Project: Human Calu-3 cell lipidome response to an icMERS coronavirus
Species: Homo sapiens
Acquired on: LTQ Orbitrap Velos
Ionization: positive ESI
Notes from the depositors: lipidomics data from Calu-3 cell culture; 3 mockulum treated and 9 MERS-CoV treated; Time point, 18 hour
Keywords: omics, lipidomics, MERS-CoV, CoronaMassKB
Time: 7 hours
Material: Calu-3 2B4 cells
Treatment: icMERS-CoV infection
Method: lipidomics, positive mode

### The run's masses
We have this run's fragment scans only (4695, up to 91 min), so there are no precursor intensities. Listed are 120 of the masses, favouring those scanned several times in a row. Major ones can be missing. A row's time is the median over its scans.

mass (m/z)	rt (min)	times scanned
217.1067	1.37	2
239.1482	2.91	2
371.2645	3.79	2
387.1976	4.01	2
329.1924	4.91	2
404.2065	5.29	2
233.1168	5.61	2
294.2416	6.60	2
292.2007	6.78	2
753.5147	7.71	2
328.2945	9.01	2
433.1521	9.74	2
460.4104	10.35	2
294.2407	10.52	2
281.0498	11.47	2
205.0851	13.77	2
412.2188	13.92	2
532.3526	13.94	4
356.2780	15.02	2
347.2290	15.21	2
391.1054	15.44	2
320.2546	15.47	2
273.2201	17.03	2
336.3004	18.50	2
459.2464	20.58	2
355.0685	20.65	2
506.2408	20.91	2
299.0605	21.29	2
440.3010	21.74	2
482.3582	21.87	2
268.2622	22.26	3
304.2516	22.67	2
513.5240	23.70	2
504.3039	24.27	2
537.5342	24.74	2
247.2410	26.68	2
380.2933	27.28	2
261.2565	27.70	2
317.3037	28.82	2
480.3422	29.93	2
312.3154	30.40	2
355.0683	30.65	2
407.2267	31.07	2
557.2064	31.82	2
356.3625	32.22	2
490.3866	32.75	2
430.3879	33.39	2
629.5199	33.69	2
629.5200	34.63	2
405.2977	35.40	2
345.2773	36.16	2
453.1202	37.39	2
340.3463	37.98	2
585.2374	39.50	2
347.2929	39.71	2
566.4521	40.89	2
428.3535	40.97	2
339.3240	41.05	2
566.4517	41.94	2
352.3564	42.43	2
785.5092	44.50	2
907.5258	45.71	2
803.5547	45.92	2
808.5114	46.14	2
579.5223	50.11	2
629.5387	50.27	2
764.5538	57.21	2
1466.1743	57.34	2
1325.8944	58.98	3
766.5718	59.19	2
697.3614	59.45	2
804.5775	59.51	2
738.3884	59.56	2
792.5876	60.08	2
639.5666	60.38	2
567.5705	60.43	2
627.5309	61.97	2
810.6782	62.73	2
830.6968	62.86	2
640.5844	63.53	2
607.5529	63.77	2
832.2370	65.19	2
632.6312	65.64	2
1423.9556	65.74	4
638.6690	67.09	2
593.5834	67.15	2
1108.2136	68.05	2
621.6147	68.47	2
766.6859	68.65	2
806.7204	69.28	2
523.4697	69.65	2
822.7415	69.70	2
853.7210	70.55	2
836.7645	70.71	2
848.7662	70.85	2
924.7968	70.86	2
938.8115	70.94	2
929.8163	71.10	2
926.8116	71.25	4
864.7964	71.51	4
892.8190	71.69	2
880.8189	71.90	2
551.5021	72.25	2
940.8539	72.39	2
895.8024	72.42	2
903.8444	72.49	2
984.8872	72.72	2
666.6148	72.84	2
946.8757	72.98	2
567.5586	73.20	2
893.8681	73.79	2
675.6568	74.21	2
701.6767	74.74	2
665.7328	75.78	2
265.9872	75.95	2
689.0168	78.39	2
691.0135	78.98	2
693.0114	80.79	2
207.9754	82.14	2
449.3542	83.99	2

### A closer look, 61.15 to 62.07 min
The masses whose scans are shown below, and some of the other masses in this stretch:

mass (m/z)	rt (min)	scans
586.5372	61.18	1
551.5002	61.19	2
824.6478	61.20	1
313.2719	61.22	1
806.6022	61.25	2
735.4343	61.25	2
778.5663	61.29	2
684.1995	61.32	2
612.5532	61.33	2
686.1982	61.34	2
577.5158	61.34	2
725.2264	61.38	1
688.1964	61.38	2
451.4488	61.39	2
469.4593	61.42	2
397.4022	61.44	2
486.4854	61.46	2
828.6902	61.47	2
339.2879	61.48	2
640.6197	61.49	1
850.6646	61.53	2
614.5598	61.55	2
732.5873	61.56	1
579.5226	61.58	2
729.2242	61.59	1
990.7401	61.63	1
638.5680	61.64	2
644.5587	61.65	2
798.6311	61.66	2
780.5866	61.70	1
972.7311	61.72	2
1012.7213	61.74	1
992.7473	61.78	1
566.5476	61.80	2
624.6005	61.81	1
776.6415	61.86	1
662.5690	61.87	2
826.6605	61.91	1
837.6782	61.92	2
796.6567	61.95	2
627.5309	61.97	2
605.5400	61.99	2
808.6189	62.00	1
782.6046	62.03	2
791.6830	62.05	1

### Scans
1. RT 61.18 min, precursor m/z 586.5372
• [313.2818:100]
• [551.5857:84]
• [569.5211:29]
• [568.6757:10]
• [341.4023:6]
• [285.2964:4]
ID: Ion formula probably C35H72NO5+. This scan alone may not settle the call. Much of the strong signal is not assigned to this ion.

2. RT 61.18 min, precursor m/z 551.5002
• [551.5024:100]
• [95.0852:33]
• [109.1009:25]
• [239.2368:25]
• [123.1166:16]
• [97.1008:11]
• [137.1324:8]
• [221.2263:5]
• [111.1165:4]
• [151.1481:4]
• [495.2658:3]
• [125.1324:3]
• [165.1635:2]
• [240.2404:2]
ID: Composition C35H67O4+; not identified further. Class: Glycerolipids.
Peak assignments:
  95.0852: C7H11+
  97.1008: C7H13+
  109.1009: C8H13+
  111.1165: C8H15+
  123.1166: C9H15+
  125.1324: C9H17+
  137.1324: C10H17+
  151.1481: C11H19+
  165.1635: C12H21+
  221.2263: C16H29+
  239.2368: C16H31O+
  551.5024: C35H67O4+ precursor

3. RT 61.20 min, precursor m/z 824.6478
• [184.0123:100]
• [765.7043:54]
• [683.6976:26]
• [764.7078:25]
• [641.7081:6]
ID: Ion formula probably C48H91NO7P+.

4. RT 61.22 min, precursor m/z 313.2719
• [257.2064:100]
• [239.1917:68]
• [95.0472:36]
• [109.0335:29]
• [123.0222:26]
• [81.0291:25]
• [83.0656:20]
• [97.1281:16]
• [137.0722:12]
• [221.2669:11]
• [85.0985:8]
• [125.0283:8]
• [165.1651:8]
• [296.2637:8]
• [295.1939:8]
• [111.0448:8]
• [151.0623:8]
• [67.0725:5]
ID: Ion formula probably C19H37O3+. This scan alone may not settle the call. Much of the strong signal is not assigned to this ion.

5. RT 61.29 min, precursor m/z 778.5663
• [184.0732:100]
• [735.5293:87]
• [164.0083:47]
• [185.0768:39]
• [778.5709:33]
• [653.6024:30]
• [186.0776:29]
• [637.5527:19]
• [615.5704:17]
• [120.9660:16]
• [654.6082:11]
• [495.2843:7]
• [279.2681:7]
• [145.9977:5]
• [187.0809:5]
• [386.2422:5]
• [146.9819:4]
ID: Ion formula probably C43H82NNaO7P+. Class: Glycerophospholipids.
Peak assignments:
  145.9977: C2H6NNaO3P+
  146.9819: C2H5NaO4P+
  164.0083: C2H8NNaO4P+
  279.2681: C19H35O+
  386.2422: C18H38NNaO4P+
  495.2843: C25H45NaO6P+
  735.5293: C41H77NaO7P+ loss of C2H5N
  778.5709: C43H82NNaO7P+ precursor

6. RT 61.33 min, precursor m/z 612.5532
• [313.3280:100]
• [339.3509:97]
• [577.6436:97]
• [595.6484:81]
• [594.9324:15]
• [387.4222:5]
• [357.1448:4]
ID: Ion formula probably C37H74NO5+. This scan alone may not settle the call. Much of the strong signal is not assigned to this ion.

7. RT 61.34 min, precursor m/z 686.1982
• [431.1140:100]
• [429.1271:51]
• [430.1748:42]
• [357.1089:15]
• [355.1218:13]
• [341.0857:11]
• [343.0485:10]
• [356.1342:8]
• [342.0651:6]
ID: Reads as siloxane background ion. This scan alone may not settle the call.

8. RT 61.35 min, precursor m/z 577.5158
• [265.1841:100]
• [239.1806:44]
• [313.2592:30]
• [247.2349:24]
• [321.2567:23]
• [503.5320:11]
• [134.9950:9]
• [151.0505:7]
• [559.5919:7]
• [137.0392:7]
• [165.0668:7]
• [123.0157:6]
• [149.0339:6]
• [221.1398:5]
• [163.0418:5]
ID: Ion formula probably C37H69O4+. This scan alone may not settle the call.

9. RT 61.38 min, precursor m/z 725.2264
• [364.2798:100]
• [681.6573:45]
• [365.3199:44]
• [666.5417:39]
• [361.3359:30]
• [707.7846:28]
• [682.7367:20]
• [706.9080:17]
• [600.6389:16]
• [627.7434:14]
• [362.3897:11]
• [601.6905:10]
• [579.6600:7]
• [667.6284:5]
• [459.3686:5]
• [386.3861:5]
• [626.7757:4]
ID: Ion formula probably C33H41O18+. Much of the strong signal is not assigned to this ion.

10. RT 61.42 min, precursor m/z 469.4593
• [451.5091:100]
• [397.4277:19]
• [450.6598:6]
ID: Ion formula probably C30H61O3+. This scan alone may not settle the call. Much of the strong signal is not assigned to this ion.

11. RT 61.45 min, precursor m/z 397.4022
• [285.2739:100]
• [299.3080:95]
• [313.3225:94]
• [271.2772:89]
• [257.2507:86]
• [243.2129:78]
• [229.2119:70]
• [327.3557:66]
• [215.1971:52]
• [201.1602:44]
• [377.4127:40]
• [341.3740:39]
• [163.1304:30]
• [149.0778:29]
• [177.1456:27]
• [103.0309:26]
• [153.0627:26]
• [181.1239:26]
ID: Ion formula probably C26H53O2+. This scan alone may not settle the call. Much of the strong signal is not assigned to this ion.

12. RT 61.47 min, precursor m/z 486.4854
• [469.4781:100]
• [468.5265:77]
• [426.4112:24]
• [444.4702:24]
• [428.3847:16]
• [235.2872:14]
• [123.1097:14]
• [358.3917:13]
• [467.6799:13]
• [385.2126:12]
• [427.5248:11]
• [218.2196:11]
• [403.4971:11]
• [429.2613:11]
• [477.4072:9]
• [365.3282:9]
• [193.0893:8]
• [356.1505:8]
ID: Ion formula probably C30H64NO3+. This scan alone may not settle the call.

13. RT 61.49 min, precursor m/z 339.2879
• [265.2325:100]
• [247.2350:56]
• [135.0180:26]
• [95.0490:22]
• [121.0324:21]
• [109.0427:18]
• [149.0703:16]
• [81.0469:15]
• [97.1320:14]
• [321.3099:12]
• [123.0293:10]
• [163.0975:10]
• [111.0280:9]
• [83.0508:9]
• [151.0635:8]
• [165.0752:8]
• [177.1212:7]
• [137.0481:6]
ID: Ion formula probably C21H39O3+. This scan alone may not settle the call. Much of the strong signal is not assigned to this ion.

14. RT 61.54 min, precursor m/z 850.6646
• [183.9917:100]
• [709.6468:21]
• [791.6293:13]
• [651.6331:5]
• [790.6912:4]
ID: Ion formula probably C50H93NO7P+.
Peak assignments:
  183.9917: C7H5O4P+•
  709.6468: C48H85O3+
  791.6293: C48H88O6P+ loss of C2H5NO

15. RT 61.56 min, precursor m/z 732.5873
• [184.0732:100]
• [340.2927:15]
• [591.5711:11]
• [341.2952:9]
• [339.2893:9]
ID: Ion formula probably C41H83NO7P+. Class: Glycerophospholipids.
Peak assignments:
  184.0732: C5H15NO4P+
  339.2893: C21H39O3+
  591.5711: C39H75O3+

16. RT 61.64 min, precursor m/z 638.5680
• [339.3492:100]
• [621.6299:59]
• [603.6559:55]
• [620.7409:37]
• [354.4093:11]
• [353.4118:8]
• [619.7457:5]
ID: Ion formula probably C39H76NO5+. Much of the strong signal is not assigned to this ion.

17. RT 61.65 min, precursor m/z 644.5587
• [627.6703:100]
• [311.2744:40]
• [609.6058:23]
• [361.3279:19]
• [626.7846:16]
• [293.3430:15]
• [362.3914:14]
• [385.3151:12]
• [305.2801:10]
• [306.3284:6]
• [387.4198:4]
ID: Ion formula probably C41H74NO4+. Another ion of the same compound would help confirm this.

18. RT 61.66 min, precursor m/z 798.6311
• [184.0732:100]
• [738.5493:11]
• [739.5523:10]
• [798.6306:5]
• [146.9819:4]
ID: Tentatively the lipid PC O-38:3 (C46H88NO7P, [M+H]+). This scan alone may not settle the call.
Peak assignments:
  184.0732: C5H15NO4P+
  798.6306: C46H89NO7P+ precursor

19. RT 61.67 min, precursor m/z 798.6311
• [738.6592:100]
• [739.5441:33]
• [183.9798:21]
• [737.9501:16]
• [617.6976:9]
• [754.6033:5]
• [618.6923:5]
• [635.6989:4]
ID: Ion formula probably C46H89NO7P+. This scan alone may not settle the call.

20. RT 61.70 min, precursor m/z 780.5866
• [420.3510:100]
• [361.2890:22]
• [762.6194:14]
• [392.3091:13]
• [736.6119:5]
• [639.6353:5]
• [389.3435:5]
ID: Ion formula probably C45H83NO7P+. This scan alone may not settle the call.
Peak assignments:
  361.2890: C27H37+

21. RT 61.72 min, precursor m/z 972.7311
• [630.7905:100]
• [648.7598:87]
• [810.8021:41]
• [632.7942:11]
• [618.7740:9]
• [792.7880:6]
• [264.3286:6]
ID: Composition C54H102NO13+; not identified further. This scan alone may not settle the call.

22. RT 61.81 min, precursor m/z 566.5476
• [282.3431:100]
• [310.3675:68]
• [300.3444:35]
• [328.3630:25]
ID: Composition C36H72NO3+; not identified further. This scan alone may not settle the call. Much of the strong signal is not assigned to this ion.

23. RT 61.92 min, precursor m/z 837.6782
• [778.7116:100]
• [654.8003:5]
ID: Composition C47H95N2NaO6P+; not identified further. This scan alone may not settle the call.

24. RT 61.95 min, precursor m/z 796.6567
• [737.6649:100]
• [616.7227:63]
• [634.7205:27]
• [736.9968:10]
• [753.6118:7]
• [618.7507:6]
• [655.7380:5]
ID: Ion formula probably C47H91NO6P+. Another ion of the same compound would help confirm this.

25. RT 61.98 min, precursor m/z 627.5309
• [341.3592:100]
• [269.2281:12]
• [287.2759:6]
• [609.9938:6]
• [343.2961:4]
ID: Composition C41H71O4+; not identified further. This scan alone may not settle the call. Much of the strong signal is not assigned to this ion.

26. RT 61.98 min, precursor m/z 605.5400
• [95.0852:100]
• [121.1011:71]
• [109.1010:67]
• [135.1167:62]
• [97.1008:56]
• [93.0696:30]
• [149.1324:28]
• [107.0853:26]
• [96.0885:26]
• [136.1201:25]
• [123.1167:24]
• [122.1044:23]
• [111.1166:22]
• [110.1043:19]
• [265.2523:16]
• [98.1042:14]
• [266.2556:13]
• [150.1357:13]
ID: Low-mass fragments fit 149.1324 C11H17+, 135.1167 C10H15+, 123.1167 C9H15+, 121.1011 C9H13+, 111.1166 C8H15+, 109.1010 C8H13+, 107.0853 C8H11+, 97.1008 C7H13+, 95.0852 C7H11+, 93.0696 C7H9+. Candidate ion formulas, none certain: C39H74O2P+ 0.79. If right, neutral C39H73O2P, [M+H]+. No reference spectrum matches.

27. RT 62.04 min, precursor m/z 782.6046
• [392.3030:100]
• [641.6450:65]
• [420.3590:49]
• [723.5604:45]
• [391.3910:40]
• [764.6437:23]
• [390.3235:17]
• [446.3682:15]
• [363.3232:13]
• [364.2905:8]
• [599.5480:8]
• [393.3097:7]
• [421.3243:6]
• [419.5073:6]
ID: Ion formula probably C45H85NO7P+. This scan alone may not settle the call.

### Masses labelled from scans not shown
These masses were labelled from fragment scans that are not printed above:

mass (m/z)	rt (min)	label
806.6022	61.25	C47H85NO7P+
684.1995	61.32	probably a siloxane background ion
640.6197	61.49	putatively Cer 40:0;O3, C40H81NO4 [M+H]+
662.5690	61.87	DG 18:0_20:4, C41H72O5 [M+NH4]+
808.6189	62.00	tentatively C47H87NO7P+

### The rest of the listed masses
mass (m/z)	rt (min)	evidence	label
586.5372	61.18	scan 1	tentatively C35H72NO5+ (the spectrum may be mixed)
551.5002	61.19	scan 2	C35H67O4+
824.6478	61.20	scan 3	tentatively C48H91NO7P+
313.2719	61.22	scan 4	tentatively C19H37O3+ (the spectrum may be mixed)
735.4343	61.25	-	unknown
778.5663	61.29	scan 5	tentatively C43H82NNaO7P+
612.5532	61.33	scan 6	tentatively C37H74NO5+ (the spectrum may be mixed)
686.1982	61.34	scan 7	probably a siloxane background ion
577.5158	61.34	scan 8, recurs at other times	tentatively C37H69O4+ (perhaps background, or a peak's tail)
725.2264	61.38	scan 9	tentatively C33H41O18+ (the spectrum may be mixed)
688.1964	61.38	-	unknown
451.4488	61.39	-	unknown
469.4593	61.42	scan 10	tentatively C30H61O3+ (the spectrum may be mixed)
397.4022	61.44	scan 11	tentatively C26H53O2+ (the spectrum may be mixed)
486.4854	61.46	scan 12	tentatively C30H64NO3+
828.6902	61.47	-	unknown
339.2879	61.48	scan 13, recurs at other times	tentatively C21H39O3+ (the spectrum may be mixed) (perhaps background, or a peak's tail)
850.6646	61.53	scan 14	tentatively C50H93NO7P+
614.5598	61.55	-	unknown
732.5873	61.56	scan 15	tentatively C41H83NO7P+
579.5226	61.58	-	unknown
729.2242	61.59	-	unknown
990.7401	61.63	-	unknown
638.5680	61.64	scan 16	tentatively C39H76NO5+ (the spectrum may be mixed)
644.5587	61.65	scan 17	tentatively C41H74NO4+
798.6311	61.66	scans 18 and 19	tentatively PC O-38:3, C46H88NO7P [M+H]+
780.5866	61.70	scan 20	tentatively C45H83NO7P+
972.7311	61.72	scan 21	probably C54H102NO13+
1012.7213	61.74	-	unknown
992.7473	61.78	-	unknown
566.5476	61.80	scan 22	probably C36H72NO3+ (the spectrum may be mixed)
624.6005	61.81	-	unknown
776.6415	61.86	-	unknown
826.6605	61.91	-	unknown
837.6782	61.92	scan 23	probably C47H95N2NaO6P+
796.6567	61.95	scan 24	tentatively C47H91NO6P+
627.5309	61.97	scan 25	probably C41H71O4+ (the spectrum may be mixed)
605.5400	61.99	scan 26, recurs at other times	unknown (perhaps background, or a peak's tail)
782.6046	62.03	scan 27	tentatively C45H85NO7P+
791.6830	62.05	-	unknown